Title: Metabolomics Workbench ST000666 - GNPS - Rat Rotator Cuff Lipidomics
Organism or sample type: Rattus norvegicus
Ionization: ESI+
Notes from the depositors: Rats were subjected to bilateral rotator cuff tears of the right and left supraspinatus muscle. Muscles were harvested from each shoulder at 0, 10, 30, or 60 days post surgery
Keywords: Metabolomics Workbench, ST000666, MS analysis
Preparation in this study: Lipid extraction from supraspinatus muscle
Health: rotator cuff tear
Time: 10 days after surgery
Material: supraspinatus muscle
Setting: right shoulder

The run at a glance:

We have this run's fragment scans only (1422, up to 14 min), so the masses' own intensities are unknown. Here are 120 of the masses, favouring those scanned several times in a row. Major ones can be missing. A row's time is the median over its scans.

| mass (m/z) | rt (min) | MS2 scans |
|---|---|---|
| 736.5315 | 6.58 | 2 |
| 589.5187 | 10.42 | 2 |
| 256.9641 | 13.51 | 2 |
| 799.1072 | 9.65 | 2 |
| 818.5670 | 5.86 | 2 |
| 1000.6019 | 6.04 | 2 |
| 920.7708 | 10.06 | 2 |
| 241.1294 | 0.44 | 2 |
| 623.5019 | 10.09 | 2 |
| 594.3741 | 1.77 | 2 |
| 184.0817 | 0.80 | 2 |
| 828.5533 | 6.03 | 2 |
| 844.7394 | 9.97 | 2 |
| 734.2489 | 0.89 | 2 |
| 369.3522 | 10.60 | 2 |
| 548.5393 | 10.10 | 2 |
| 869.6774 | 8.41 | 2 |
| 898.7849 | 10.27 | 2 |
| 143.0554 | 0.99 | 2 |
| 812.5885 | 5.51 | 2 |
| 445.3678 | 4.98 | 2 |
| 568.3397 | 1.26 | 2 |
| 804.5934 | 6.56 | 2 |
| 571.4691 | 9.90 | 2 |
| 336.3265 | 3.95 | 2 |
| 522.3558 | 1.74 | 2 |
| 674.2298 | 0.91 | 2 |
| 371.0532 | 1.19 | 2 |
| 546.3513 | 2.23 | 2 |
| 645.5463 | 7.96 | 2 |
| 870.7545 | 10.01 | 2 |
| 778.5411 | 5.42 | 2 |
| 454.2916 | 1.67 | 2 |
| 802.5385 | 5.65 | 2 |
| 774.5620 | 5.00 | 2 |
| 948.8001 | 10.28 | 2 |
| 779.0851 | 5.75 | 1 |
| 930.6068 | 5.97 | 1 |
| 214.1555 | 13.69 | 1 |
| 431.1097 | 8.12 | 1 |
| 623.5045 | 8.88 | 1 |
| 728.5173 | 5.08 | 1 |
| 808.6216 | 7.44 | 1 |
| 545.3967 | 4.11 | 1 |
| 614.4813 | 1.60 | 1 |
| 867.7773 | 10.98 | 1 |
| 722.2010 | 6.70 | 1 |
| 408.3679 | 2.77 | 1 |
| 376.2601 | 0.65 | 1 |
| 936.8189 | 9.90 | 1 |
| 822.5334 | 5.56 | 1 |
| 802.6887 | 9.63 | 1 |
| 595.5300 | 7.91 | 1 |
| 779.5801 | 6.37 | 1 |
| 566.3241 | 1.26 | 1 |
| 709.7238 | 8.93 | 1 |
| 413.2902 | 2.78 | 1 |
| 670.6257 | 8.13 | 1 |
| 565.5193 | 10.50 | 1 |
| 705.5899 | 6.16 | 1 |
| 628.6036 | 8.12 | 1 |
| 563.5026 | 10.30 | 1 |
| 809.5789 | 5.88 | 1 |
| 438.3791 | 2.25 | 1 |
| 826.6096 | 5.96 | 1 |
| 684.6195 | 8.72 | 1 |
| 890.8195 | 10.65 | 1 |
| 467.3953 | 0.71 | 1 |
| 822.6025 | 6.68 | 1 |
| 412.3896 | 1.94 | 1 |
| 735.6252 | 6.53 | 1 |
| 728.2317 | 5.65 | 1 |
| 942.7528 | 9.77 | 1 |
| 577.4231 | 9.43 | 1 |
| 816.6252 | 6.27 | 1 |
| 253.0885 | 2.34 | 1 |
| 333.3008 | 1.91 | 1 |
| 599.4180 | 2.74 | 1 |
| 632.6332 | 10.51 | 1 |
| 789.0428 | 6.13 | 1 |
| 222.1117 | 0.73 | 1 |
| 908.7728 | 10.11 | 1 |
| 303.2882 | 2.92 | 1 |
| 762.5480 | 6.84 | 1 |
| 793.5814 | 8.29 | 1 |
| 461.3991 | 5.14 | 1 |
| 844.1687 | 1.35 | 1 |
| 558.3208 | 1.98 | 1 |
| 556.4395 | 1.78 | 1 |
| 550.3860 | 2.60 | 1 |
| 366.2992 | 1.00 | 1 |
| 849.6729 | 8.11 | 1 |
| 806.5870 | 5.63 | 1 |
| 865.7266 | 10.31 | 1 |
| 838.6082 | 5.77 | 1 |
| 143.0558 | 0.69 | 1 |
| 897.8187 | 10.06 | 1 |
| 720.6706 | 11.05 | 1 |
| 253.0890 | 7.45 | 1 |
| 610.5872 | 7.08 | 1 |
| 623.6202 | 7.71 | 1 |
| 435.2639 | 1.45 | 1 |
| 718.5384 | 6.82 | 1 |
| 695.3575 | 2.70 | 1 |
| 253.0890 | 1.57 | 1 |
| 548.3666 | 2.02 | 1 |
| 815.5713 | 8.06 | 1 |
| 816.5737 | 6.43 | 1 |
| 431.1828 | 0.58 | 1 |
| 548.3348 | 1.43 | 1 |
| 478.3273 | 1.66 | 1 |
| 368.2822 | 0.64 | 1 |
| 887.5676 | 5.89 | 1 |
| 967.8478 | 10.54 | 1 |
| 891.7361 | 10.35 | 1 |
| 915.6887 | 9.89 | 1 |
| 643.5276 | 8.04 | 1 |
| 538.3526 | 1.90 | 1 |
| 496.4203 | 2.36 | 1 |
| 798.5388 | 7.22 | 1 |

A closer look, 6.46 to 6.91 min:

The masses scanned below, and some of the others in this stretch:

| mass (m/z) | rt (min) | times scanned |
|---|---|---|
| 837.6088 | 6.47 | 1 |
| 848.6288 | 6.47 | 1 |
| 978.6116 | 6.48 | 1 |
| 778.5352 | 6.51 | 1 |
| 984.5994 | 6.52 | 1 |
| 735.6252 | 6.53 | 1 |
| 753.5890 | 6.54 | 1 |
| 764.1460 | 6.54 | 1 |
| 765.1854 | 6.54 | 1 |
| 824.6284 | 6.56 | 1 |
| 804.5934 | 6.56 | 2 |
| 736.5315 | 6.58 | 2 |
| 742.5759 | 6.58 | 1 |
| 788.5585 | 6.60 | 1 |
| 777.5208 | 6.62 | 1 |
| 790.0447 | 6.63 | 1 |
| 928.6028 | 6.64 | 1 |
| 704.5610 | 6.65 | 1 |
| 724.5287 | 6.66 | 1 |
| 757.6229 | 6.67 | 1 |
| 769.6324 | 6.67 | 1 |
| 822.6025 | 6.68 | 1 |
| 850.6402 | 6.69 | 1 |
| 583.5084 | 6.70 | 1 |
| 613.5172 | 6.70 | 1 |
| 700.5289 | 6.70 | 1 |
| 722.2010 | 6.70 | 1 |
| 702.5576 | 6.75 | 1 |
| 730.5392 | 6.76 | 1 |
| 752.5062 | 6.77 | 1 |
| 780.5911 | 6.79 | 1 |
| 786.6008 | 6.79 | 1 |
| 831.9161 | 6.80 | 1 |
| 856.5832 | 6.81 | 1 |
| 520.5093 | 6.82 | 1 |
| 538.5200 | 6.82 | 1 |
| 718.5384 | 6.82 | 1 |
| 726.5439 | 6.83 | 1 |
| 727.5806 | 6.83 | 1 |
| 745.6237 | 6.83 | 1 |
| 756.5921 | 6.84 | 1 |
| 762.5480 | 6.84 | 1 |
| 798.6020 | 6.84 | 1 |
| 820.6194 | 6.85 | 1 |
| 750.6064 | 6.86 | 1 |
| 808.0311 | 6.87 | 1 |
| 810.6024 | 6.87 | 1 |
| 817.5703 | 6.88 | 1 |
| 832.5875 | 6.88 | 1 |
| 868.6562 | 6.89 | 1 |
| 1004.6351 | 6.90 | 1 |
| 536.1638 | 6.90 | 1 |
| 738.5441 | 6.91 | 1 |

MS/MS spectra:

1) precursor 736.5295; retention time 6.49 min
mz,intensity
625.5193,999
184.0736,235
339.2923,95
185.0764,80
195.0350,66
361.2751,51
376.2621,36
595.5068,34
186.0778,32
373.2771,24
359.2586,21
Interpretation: Fragment formulas: 625.5193 C41H69O4+, 184.0736 C5H15NO4P+. Best ion formula, uncertain: C42H75NO7P+. Confidence 0.61.

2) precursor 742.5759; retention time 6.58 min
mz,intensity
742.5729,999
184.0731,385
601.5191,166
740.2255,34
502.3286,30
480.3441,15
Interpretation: Fragment formulas: 601.5191 C39H69O4+, 502.3286 C26H49NO6P+, 184.0731 C5H15NO4P+. Level 3: PC O-34:3 | C42H80NO7P | [M+H]+. Sum composition; the individual chains are not resolved.

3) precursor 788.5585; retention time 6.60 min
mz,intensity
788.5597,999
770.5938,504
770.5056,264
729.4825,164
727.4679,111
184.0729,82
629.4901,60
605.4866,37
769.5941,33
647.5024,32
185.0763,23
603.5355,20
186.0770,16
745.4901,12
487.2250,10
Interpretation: Best ion formula, uncertain: C44H80NNaO7P+. This ion alone may not settle the call.

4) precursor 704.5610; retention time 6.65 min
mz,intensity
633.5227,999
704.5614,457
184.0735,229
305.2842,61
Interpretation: Peaks explained: 633.5227 C36H74O6P+, 184.0735 C5H15NO4P+. A weak lead: PC O-31:1, C39H78NO7P, [M+H]+. Confidence 0.68.

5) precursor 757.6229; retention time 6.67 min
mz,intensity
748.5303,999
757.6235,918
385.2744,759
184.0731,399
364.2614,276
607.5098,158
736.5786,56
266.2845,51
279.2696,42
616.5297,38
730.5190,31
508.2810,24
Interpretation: Fragment formulas: 279.2696 C19H35O+, 266.2845 C18H36N+, 184.0731 C5H15NO4P+. Composition C43H86N2O6P+; not identified further. Confidence 0.98.

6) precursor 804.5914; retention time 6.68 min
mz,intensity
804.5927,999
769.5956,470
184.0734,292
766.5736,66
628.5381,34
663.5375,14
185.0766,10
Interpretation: Fragments: 766.5736 C44H81NO7P+, 184.0734 C5H15NO4P+. Best ion formula, uncertain: C47H83NO7P+.

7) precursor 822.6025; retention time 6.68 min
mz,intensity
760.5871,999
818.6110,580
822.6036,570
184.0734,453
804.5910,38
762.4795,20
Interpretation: Best ion formula, uncertain: C47H85NO8P+.

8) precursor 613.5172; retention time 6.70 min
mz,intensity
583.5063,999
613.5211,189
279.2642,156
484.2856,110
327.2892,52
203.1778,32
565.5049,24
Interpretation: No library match. Candidate ion formulas, none certain: C38H70NaO4+ 0.10. Precursor loses CH2O to 583.5063.

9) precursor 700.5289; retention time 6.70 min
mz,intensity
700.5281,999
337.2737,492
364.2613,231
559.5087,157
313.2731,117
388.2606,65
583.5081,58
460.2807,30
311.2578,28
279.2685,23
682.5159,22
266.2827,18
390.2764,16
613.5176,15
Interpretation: Assigned product ions: 559.5087 C37H67O3+, 337.2737 C21H37O3+, 313.2731 C19H37O3+. Composition C39H75NO7P+; not identified further. Confidence 1.00.

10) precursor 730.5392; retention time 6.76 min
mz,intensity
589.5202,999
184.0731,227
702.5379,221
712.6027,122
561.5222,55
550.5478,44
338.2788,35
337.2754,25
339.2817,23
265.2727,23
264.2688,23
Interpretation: Fragment formulas: 589.5202 C38H69O4+, 561.5222 C37H69O3+, 184.0731 C5H15NO4P+. Composition C40H77NO8P+; not identified further. Confidence 0.98.

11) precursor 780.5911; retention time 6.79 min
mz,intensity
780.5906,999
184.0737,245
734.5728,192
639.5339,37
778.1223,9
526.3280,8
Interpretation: Best ion formula, uncertain: C45H83NO7P+. Confidence 0.90. Class: Glycerophospholipids.

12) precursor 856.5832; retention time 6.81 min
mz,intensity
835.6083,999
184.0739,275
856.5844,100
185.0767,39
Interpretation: Best ion formula, uncertain: C48H84NNaO8P+. This scan alone may not settle the call. Some main peaks are unassigned, so the spectrum may be mixed.

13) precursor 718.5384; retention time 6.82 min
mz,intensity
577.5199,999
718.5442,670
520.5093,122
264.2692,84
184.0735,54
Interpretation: Peaks explained: 577.5199 C37H69O4+, 520.5093 C34H66NO2+. Composition C39H77NO8P+; not identified further. Confidence 0.99.

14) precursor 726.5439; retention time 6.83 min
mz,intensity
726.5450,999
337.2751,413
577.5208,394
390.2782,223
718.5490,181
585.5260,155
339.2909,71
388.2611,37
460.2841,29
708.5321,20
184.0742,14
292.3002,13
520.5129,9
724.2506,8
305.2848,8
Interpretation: Peaks explained: 708.5321 C41H75NO6P+, 585.5260 C39H69O3+, 577.5208 C37H69O4+, 460.2841 C23H43NO6P+, 339.2909 C21H39O3+, 337.2751 C21H37O3+. Ion C41H77NO7P+, likely [M+H]+ of C41H76NO7P; structure open. Confidence 0.97.

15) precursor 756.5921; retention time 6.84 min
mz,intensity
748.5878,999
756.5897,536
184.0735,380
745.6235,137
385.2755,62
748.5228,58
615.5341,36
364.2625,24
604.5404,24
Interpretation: Best ion formula, uncertain: C43H83NO7P+. Some main peaks are unassigned, so the spectrum may be mixed.

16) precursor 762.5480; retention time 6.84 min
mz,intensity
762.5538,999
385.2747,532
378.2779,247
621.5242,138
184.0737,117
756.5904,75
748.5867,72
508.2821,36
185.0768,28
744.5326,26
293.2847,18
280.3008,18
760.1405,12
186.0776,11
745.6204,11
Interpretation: Fragment formulas: 508.2821 C27H43NO6P+, 385.2747 C25H37O3+, 184.0737 C5H15NO4P+. The ion is best explained as C44H77NO7P+.

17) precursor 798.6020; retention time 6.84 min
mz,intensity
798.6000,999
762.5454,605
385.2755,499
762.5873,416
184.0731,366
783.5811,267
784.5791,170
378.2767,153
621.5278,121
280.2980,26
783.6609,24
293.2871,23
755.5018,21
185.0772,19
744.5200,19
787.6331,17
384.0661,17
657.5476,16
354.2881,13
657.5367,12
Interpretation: Assigned ions: 385.2755 C25H37O3+, 184.0731 C5H15NO4P+. Best ion formula, uncertain: C45H85NO8P+.

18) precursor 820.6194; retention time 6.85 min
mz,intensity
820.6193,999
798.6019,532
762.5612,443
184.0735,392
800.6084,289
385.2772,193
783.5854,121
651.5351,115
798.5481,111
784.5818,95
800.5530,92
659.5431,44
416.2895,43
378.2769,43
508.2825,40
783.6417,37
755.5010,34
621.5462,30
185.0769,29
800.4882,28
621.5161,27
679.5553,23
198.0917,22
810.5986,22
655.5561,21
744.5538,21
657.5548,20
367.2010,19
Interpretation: Assigned ions: 659.5431 C45H71O3+, 508.2825 C27H43NO6P+, 184.0735 C5H15NO4P+. ether phosphatidylcholine; PC O-40:6; C48H86NO7P; [M+H]+.

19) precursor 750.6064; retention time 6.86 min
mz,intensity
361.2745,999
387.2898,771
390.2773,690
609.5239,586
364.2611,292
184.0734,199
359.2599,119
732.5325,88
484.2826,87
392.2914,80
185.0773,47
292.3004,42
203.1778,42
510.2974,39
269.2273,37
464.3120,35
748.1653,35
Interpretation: Fragments: 387.2898 C25H39O3+, 361.2745 C23H37O3+. A weak lead: PE O-36:0;O, C41H84NO8P, [M+H]+. Confidence 0.60.

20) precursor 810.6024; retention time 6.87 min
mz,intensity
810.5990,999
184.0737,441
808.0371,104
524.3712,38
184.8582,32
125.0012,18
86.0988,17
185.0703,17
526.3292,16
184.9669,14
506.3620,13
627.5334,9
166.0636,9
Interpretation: Peaks explained: 524.3712 C26H55NO7P+, 184.0737 C5H15NO4P+. phosphatidylcholine; PC 38:4; C46H84NO8P; [M+H]+.

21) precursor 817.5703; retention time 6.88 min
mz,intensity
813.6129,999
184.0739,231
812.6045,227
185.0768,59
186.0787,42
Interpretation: Best ion formula, uncertain: C43H82N2O10P+. Some main peaks are unassigned, so the spectrum may be mixed.

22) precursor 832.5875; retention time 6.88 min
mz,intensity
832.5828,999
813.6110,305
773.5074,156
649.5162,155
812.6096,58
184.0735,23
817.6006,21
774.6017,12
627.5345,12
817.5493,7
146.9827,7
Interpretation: Comes out with scan 20, and together they fit one molecule, C46H84NO8P, as [M+H]+ there and [M+Na]+ here. So this ion is probably C46H84NNaO8P+.

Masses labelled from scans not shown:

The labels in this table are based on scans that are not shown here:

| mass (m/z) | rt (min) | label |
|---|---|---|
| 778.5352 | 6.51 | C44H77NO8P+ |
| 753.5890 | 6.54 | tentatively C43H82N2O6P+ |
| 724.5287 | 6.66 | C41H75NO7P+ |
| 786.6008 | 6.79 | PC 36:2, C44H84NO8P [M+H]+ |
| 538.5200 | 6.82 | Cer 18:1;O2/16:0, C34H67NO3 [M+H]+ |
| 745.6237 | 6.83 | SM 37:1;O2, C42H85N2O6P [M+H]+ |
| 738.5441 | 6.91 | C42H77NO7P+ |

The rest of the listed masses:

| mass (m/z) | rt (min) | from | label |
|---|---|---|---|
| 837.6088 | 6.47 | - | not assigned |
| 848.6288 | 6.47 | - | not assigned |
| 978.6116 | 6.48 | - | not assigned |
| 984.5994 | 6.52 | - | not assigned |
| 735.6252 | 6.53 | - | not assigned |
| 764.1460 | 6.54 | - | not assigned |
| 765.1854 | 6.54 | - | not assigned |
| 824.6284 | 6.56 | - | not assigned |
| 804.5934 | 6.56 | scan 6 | tentatively C47H83NO7P+ |
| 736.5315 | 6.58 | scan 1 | tentatively C42H75NO7P+ |
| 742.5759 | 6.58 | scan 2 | PC O-34:3, C42H80NO7P [M+H]+ |
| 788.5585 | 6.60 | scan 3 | tentatively C44H80NNaO7P+ |
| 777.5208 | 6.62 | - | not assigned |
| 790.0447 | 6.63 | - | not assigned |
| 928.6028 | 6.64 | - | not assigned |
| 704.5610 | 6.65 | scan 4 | tentatively PC O-31:1, C39H78NO7P [M+H]+ |
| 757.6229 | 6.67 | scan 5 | C43H86N2O6P+ |
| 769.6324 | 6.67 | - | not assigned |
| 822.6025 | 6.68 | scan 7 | tentatively C47H85NO8P+ |
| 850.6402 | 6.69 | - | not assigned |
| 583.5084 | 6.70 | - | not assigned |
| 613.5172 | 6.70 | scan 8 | not assigned |
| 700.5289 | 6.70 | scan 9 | C39H75NO7P+ |
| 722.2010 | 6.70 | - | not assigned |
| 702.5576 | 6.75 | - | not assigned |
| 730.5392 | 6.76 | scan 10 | C40H77NO8P+ |
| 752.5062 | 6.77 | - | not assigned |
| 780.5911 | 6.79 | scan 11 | tentatively C45H83NO7P+ |
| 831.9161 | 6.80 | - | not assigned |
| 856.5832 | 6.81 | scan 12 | tentatively C48H84NNaO8P+ (the spectrum may be mixed) |
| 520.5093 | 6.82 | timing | probably [M+H-H2O]+ of the molecule that gives 538.5200 (Cer 18:1;O2/16:0) |
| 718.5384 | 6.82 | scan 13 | C39H77NO8P+ |
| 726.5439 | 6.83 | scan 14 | probably C41H76NO7P [M+H]+ |
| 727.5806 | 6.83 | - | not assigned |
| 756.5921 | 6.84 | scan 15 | tentatively C43H83NO7P+ (the spectrum may be mixed) |
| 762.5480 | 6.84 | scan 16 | C44H77NO7P+ |
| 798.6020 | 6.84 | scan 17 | tentatively C45H85NO8P+ |
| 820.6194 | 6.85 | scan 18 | PC O-40:6, C48H86NO7P [M+H]+ |
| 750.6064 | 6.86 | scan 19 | tentatively PE O-36:0;O, C41H84NO8P [M+H]+ |
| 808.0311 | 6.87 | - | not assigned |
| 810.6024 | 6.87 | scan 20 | PC 38:4, C46H84NO8P [M+H]+ |
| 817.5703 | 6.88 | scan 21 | tentatively C43H82N2O10P+ (the spectrum may be mixed) |
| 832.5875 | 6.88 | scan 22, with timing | probably [M+Na]+ of the molecule that gives 810.6024 (PC 38:4) |
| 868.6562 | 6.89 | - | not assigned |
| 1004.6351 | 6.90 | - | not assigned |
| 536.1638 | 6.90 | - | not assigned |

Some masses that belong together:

- At 6.82 min, 2 masses probably come from one molecule, Cer 18:1;O2/16:0 (C34H67NO3): 538.5200 [M+H]+ and 520.5093 [M+H-H2O]+.
- At 6.87 min, 2 masses probably come from one molecule, PC 38:4 (C46H84NO8P): 810.6024 [M+H]+ and 832.5875 [M+Na]+.